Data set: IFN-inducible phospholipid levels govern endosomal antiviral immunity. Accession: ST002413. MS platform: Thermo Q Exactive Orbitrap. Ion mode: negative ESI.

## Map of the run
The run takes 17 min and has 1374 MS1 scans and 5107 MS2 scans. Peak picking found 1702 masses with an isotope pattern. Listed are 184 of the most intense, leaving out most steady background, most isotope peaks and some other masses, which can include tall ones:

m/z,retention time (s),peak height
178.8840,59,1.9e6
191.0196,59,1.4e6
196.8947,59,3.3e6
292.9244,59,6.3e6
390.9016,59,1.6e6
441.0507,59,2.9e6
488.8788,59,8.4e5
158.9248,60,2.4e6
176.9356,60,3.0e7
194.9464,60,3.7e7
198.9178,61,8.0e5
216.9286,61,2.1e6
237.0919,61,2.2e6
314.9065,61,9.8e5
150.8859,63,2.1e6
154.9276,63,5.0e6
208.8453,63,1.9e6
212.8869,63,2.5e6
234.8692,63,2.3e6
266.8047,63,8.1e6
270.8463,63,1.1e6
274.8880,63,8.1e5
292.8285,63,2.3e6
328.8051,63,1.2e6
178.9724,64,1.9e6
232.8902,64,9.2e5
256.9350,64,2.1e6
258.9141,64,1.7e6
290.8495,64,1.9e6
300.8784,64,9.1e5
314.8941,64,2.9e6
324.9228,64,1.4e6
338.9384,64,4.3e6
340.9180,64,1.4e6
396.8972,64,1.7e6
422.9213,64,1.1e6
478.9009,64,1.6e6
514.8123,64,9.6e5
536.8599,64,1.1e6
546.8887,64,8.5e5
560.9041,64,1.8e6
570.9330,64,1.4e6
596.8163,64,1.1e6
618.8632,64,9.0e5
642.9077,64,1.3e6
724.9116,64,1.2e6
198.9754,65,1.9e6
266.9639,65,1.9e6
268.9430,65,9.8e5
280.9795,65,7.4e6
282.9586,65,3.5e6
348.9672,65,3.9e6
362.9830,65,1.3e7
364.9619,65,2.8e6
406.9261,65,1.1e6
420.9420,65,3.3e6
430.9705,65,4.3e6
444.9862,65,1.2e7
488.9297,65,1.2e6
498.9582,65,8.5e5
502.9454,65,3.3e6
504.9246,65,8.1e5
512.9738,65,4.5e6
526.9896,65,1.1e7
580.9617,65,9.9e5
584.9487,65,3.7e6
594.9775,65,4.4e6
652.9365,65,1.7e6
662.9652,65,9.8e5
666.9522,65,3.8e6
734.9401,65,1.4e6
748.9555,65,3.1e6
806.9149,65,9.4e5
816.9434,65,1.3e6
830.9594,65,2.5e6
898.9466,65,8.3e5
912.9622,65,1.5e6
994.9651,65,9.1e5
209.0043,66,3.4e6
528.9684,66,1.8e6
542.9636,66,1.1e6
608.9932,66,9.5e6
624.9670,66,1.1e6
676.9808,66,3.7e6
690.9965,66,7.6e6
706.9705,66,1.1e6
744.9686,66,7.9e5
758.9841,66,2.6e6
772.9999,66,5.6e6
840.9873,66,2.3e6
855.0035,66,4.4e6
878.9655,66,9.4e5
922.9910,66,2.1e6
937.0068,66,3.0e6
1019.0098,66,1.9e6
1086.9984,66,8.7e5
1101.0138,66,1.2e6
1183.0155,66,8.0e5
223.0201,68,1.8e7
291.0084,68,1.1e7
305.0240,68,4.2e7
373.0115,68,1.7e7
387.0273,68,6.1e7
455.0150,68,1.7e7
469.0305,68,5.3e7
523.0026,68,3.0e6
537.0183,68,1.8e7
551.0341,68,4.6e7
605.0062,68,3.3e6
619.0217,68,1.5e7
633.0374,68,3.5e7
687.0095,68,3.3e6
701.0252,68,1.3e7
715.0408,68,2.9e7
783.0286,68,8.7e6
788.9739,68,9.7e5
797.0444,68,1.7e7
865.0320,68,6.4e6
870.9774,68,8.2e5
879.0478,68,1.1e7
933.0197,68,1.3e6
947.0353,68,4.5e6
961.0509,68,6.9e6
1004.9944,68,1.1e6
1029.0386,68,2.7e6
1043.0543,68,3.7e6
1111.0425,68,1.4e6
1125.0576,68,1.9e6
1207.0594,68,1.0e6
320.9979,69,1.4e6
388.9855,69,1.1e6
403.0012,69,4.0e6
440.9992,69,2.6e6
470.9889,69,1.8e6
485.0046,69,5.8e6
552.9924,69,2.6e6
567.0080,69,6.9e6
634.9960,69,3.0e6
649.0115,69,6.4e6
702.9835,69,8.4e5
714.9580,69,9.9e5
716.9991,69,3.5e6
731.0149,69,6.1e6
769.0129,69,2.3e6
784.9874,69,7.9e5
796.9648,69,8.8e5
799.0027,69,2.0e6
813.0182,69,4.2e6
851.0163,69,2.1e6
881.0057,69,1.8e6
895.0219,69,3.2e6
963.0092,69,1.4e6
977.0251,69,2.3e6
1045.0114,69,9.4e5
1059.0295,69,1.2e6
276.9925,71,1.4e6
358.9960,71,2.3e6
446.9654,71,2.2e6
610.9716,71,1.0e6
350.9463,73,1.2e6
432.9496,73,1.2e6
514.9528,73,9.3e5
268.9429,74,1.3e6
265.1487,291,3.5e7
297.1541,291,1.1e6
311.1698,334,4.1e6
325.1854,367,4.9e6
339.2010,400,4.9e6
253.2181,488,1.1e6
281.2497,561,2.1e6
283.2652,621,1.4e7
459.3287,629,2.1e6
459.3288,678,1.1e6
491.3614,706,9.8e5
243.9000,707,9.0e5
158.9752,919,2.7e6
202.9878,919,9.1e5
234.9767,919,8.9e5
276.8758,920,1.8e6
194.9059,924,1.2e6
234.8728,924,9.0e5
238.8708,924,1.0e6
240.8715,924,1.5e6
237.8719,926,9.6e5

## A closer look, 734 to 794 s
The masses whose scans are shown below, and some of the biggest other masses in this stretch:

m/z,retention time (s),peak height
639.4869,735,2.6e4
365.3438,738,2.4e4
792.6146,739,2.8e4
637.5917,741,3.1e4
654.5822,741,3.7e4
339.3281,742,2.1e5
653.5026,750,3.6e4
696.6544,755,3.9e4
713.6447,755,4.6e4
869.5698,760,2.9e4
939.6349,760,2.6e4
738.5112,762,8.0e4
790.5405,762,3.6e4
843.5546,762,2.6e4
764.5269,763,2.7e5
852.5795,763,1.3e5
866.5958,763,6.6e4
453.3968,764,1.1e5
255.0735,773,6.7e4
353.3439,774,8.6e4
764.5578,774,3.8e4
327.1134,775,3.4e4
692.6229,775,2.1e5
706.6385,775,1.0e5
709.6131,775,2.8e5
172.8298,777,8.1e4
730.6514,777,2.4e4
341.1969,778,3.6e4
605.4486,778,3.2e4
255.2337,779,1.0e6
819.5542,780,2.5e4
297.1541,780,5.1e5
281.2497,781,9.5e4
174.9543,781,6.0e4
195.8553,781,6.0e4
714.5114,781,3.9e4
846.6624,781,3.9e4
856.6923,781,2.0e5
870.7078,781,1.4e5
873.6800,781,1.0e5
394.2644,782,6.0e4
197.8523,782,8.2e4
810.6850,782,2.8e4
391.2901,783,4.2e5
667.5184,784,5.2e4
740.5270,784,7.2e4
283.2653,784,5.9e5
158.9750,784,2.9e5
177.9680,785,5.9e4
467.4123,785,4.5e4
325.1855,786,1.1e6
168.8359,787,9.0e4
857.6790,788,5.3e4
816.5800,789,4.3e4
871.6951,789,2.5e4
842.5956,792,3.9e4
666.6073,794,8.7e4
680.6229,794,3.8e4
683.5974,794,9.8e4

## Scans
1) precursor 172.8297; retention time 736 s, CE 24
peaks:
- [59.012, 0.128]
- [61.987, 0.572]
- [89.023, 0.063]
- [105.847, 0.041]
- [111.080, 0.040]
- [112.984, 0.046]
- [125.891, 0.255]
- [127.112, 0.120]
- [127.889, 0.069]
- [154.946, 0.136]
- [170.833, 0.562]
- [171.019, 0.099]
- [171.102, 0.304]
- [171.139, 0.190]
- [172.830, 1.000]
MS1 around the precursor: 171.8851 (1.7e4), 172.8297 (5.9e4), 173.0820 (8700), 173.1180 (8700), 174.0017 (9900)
Not annotated.

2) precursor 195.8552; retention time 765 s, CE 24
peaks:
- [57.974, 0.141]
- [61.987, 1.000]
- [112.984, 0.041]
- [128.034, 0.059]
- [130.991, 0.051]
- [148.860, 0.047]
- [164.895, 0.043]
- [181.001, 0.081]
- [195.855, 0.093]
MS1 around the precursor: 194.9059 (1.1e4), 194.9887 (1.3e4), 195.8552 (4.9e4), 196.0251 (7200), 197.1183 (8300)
Likely inorganic or metal-containing ion.

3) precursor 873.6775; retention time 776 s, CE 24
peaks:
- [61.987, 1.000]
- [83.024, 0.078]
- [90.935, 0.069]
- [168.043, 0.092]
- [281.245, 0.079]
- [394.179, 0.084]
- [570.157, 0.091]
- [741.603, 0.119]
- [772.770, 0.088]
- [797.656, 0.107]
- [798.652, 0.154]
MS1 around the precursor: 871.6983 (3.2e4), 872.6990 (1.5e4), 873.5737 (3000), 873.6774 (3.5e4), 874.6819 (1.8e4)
Precursor loses C2H5NO2 to 798.652.

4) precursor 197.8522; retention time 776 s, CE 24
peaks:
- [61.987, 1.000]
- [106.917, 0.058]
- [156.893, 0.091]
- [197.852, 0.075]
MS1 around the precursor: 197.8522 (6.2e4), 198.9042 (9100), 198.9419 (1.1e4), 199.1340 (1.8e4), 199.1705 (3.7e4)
Likely inorganic or metal-containing ion.

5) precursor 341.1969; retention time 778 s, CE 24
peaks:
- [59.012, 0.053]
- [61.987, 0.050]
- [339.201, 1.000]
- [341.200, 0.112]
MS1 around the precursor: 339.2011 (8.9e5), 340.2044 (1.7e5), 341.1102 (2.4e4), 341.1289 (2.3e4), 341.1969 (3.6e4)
Tentative composition C19H31O3S-. What was isolated is the M+2 isotope of that ion. The spectrum may be mixed.

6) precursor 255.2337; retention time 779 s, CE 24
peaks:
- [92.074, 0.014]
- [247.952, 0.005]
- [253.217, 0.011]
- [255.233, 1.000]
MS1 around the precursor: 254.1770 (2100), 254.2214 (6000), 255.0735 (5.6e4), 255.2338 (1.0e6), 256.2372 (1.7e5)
Composition C16H31O2-; not identified further. May be an in-source fragment.

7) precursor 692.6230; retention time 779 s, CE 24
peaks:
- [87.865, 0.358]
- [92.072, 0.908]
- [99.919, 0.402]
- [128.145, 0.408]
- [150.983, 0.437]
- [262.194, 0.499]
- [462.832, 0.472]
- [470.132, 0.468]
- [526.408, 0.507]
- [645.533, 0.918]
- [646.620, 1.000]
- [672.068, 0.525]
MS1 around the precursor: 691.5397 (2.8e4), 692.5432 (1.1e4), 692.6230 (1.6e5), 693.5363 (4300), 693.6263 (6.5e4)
Tentative composition C43H82NO5-. A better scan would help confirm this. Much of the strong signal is not assigned to this ion.

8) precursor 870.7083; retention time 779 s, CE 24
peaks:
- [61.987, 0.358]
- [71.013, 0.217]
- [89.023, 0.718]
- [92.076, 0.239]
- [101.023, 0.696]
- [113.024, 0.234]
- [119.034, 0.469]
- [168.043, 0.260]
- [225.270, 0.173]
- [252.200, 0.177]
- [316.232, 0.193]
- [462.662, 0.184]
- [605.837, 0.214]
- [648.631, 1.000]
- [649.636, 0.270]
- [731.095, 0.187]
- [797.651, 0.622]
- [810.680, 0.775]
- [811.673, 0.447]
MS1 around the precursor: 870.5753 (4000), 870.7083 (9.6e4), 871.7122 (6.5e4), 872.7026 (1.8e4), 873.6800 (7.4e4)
Tentative composition C50H96NO10-.
Fragment ions:
- 71.013 C3H3O2-
- 101.023 C4H5O3-
- 113.024 C5H5O3-
- 119.034 C4H7O4-
- 252.200 C15H26NO2-
- 316.232 C20H30NO2-
- 648.631 C42H82NO3-
- 797.651 C47H89O9- (C3H7NO lost)
- 810.680 C48H92NO8- (C2H4O2 lost)
- 811.673 C48H91O9- (C2H5NO lost)

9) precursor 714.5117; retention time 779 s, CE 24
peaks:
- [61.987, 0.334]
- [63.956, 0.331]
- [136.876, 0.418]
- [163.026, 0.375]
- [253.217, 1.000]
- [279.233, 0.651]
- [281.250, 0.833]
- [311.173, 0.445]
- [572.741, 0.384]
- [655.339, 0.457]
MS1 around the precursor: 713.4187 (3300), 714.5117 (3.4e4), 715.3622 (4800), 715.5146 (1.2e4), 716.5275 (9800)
Tentative composition C39H73NO8P-.

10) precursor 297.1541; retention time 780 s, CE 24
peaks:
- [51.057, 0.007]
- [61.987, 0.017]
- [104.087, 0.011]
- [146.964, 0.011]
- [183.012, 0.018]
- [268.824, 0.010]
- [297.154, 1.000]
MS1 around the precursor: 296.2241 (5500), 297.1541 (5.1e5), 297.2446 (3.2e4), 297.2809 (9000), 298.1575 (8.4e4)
Composition C16H25O3S-; not identified further. A better scan would help confirm this.

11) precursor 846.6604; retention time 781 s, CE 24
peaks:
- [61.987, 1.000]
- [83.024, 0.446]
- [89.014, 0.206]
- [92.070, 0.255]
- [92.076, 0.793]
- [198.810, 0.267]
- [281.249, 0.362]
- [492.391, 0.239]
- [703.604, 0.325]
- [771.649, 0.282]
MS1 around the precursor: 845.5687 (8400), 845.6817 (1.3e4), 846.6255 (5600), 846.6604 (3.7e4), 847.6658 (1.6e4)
Elutes with scan 8, and together they fit one molecule, C48H93NO8, as [M+CH3COO]- there and [M+Cl]- here. From this scan alone: Tentative composition C47H93NO9P-.

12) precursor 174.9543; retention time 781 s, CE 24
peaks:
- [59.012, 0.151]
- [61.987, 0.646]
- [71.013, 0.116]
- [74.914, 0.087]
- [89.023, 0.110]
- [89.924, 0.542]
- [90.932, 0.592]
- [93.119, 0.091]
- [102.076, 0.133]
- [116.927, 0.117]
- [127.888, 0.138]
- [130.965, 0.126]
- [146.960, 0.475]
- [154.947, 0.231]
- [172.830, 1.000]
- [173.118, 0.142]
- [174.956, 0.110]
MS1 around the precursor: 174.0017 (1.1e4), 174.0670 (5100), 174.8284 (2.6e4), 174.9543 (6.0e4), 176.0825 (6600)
Likely inorganic or metal-containing ion.

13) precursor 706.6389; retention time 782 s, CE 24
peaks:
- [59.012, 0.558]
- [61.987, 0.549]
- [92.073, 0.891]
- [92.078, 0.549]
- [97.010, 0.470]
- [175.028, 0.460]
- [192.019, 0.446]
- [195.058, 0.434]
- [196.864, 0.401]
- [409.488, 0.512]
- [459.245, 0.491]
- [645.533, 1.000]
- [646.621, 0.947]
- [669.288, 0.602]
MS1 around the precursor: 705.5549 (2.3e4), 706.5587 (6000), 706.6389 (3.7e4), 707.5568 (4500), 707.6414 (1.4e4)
Tentative composition C44H84NO5-. A better scan would help confirm this. Much of the strong signal is not assigned to this ion.

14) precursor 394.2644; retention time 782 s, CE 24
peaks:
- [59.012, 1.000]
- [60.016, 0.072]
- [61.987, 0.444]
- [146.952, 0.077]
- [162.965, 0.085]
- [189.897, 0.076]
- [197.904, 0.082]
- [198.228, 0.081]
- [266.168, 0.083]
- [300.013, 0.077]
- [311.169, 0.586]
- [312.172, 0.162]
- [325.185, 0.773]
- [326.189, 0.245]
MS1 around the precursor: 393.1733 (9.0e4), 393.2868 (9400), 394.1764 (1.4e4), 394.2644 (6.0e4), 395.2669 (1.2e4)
Formula candidates: C19H40NO5S- 0.12.

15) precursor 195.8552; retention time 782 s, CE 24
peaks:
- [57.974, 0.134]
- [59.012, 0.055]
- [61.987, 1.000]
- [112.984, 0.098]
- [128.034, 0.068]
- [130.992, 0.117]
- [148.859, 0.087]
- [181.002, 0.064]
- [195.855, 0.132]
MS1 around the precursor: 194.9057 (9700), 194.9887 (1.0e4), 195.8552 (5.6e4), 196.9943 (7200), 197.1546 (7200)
Likely inorganic or metal-containing ion.

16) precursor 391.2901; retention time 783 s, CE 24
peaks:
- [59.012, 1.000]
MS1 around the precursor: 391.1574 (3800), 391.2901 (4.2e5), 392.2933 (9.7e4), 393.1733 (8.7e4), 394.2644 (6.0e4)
Formula candidates: C21H43O4S- 0.26.

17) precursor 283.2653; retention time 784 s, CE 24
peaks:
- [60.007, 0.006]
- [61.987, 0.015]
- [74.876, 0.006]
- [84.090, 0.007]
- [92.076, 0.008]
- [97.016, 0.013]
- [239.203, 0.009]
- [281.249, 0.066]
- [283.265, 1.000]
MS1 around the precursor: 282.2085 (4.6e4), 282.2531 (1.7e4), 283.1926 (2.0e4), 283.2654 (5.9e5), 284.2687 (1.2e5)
Composition C18H35O2-; not identified further.

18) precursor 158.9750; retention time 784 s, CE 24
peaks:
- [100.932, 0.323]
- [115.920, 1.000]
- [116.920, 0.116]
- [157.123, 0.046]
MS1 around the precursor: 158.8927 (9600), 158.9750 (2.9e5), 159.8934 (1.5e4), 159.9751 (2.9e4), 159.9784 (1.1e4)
Likely inorganic or metal-containing ion.

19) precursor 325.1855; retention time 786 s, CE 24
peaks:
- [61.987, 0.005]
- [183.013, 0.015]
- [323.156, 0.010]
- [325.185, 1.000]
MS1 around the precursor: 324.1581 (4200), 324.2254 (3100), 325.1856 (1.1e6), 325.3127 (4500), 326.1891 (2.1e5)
Composition C18H29O3S-; not identified further. A better scan would help confirm this.
Fragment ions:
- 183.013 C8H7O3S-
- 325.185 C18H29O3S- precursor

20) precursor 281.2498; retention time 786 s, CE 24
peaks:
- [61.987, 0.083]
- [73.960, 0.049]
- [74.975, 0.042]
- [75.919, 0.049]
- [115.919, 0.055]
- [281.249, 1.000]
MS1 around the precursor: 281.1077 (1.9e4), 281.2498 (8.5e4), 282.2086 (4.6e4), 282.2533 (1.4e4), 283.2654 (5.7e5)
Tentative composition C18H33O2-. A better scan would help confirm this.

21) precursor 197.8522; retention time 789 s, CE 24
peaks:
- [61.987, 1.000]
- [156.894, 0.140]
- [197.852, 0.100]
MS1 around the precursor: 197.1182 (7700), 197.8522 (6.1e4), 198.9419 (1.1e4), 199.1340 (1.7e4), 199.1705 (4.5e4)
Likely inorganic or metal-containing ion.

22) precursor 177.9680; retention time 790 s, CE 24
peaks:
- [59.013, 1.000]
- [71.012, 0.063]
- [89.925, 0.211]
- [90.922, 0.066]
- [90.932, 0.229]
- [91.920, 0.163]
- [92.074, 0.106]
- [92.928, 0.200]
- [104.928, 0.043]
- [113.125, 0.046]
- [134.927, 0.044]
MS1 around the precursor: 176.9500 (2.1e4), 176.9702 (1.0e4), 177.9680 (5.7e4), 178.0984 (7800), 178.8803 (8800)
Likely inorganic or metal-containing ion.

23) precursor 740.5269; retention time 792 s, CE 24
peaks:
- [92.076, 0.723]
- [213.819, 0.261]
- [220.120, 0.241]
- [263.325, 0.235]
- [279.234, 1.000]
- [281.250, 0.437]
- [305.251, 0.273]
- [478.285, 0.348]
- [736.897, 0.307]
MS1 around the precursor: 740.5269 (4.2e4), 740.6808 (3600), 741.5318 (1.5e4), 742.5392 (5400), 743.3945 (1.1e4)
Ion C41H75NO8P-, likely [M-H]- of C41H76NO8P; structure open.
Fragment ions:
- 220.120 C9H18NO5-
- 279.234 C18H31O2-
- 281.250 C18H33O2-
- 305.251 C20H33O2-

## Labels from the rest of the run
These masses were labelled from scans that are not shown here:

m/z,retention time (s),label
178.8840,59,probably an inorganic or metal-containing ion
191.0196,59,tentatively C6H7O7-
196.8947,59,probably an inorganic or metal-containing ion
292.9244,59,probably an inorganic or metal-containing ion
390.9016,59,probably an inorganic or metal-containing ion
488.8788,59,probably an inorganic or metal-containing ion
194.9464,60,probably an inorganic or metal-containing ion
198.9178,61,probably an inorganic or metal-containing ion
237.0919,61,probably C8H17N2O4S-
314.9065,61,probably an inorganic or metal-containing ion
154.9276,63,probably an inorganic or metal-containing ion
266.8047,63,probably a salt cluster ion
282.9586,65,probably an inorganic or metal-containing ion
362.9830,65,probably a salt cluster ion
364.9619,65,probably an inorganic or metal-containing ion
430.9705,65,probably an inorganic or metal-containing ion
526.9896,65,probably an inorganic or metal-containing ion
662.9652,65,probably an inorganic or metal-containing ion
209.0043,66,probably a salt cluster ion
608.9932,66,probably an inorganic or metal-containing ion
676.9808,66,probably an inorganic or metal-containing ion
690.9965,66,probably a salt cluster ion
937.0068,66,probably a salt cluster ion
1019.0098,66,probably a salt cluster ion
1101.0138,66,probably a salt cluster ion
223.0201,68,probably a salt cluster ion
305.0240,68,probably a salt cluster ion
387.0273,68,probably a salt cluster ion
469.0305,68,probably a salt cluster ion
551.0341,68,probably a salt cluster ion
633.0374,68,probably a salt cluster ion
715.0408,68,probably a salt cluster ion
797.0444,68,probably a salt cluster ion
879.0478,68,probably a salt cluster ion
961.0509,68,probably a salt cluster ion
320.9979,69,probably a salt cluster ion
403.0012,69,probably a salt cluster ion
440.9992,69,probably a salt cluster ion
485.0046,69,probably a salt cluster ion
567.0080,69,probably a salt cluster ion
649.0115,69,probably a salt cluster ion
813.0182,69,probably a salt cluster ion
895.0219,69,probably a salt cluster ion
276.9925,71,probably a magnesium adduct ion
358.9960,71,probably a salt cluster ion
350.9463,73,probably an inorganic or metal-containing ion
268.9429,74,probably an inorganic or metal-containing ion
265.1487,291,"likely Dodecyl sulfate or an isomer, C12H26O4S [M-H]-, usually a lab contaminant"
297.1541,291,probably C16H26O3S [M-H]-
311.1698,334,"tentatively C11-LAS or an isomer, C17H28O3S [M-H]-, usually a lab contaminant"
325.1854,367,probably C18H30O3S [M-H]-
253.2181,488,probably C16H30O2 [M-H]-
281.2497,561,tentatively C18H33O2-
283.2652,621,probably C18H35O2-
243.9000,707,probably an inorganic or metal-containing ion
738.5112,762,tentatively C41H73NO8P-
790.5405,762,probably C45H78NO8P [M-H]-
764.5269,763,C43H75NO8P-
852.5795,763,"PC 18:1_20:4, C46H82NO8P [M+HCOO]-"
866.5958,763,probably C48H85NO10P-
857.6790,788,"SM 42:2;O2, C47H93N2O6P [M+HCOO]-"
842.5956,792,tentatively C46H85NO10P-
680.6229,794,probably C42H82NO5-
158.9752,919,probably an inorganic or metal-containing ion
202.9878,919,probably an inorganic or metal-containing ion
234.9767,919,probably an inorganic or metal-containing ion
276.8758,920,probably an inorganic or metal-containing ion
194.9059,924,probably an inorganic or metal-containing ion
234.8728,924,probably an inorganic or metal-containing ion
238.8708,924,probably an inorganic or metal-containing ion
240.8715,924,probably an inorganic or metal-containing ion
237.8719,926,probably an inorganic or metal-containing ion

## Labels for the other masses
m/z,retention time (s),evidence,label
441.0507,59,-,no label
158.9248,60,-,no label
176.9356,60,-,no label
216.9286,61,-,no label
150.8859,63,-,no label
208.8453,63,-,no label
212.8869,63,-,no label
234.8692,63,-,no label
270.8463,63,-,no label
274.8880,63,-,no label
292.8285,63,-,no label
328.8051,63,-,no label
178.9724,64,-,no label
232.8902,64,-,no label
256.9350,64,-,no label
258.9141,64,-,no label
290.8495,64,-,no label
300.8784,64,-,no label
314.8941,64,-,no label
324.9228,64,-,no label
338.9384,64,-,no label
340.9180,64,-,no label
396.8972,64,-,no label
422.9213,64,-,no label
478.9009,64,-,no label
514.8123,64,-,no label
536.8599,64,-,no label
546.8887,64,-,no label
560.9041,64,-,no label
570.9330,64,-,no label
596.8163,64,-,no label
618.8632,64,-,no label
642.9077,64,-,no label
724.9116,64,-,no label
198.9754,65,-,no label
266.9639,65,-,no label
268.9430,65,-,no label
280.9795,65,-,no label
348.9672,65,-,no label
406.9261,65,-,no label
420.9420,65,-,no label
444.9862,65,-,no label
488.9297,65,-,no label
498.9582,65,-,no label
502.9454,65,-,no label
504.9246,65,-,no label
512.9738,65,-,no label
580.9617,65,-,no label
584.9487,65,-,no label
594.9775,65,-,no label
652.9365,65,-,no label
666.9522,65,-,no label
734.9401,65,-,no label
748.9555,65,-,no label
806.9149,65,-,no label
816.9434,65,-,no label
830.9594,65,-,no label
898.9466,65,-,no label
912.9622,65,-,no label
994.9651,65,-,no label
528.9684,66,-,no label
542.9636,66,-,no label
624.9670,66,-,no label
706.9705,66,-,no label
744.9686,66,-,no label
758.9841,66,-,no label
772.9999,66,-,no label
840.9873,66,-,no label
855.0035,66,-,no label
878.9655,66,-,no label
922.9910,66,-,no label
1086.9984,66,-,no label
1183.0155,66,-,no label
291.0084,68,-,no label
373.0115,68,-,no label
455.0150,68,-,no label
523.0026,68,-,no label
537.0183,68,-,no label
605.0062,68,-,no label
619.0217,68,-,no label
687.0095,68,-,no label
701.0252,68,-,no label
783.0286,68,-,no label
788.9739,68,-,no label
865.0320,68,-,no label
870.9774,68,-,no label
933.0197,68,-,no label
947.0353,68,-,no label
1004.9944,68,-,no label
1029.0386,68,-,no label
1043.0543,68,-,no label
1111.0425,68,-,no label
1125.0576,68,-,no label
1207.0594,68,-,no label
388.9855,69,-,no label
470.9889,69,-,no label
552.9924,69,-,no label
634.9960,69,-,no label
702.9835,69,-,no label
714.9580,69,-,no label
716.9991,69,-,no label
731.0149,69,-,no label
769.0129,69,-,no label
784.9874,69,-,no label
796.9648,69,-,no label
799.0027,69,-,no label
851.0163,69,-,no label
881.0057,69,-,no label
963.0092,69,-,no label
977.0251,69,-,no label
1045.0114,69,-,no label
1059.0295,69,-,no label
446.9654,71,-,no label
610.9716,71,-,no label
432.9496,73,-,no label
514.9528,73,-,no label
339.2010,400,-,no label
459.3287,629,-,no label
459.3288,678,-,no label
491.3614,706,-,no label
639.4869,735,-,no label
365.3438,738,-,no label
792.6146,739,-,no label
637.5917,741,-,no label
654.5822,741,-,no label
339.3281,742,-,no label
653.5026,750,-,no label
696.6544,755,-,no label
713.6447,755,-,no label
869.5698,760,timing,probably [M+NO3]- of the molecule that gives 852.5795 (PC 18:1_20:4)
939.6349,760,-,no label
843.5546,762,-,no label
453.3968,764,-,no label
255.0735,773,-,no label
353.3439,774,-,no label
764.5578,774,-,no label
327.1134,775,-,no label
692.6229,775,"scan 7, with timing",probably [M+HCOO]- of the molecule that gives 706.6385 (tentatively C42H81NO3)
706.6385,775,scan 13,"tentatively C44H84NO5- (the spectrum may be mixed), which with 692.6229 and 709.6131 fits [M+CH3COO]- of C42H81NO3"
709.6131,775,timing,probably [M+NO3]- of the molecule that gives 706.6385 (tentatively C42H81NO3)
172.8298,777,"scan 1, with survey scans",probably an isotope peak of 170.8330
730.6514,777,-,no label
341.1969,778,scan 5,perhaps an isotope peak of C19H31O3S-
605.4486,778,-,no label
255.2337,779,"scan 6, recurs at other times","probably C16H31O2- (perhaps background, or a peak's tail)"
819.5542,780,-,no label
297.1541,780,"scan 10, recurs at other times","probably C16H25O3S- (perhaps background, or a peak's tail)"
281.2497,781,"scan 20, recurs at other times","tentatively C18H33O2- (perhaps background, or a peak's tail)"
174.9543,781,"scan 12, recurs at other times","probably an inorganic or metal-containing ion (perhaps background, or a peak's tail)"
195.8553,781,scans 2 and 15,probably an inorganic or metal-containing ion
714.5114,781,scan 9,tentatively C39H73NO8P-
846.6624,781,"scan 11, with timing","tentatively C47H93NO9P-, though it may just be [M+Cl]- of the molecule that gives 870.7078 (tentatively C48H93NO8)"
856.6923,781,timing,probably [M+HCOO]- of the molecule that gives 870.7078 (tentatively C48H93NO8)
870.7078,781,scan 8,"tentatively C50H96NO10-, which with 810.6850, 856.6923 and 873.6800 fits [M+CH3COO]- of C48H93NO8"
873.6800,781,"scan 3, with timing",probably [M+NO3]- of the molecule that gives 870.7078 (tentatively C48H93NO8)
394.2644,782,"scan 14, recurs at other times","no label (perhaps background, or a peak's tail)"
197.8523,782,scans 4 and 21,probably an inorganic or metal-containing ion
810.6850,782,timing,probably [M-H]- of the molecule that gives 870.7078 (tentatively C48H93NO8)
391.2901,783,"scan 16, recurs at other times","no label (perhaps background, or a peak's tail)"
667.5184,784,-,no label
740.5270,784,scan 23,probably C41H76NO8P [M-H]-
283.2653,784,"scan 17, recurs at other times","probably C18H35O2- (perhaps background, or a peak's tail)"
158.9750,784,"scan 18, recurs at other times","probably an inorganic or metal-containing ion (perhaps background, or a peak's tail)"
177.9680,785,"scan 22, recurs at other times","probably an inorganic or metal-containing ion (perhaps background, or a peak's tail)"
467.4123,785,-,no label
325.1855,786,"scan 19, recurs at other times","probably C18H29O3S- (perhaps background, or a peak's tail)"
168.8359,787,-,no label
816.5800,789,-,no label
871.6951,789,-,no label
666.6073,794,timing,probably [M+HCOO]- of the molecule that gives 680.6229 (C40H79NO3)
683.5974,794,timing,probably [M+NO3]- of the molecule that gives 680.6229 (C40H79NO3)

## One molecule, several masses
- At 763 s, 2 masses probably come from one molecule, PC 18:1_20:4 (C46H82NO8P): 852.5795 [M+HCOO]- and 869.5698 [M+NO3]-.
- At 775 s, 3 masses probably come from one molecule, C42H81NO3: 706.6385 [M+CH3COO]-, 692.6229 [M+HCOO]- and 709.6131 [M+NO3]-.
- At 781 s, 4 masses probably come from one molecule, C48H93NO8: 870.7078 [M+CH3COO]-, 810.6850 [M-H]-, 856.6923 [M+HCOO]- and 873.6800 [M+NO3]-.
- At 794 s, 3 masses probably come from one molecule, C40H79NO3: 680.6229 [M+CH3COO]-, 666.6073 [M+HCOO]- and 683.5974 [M+NO3]-.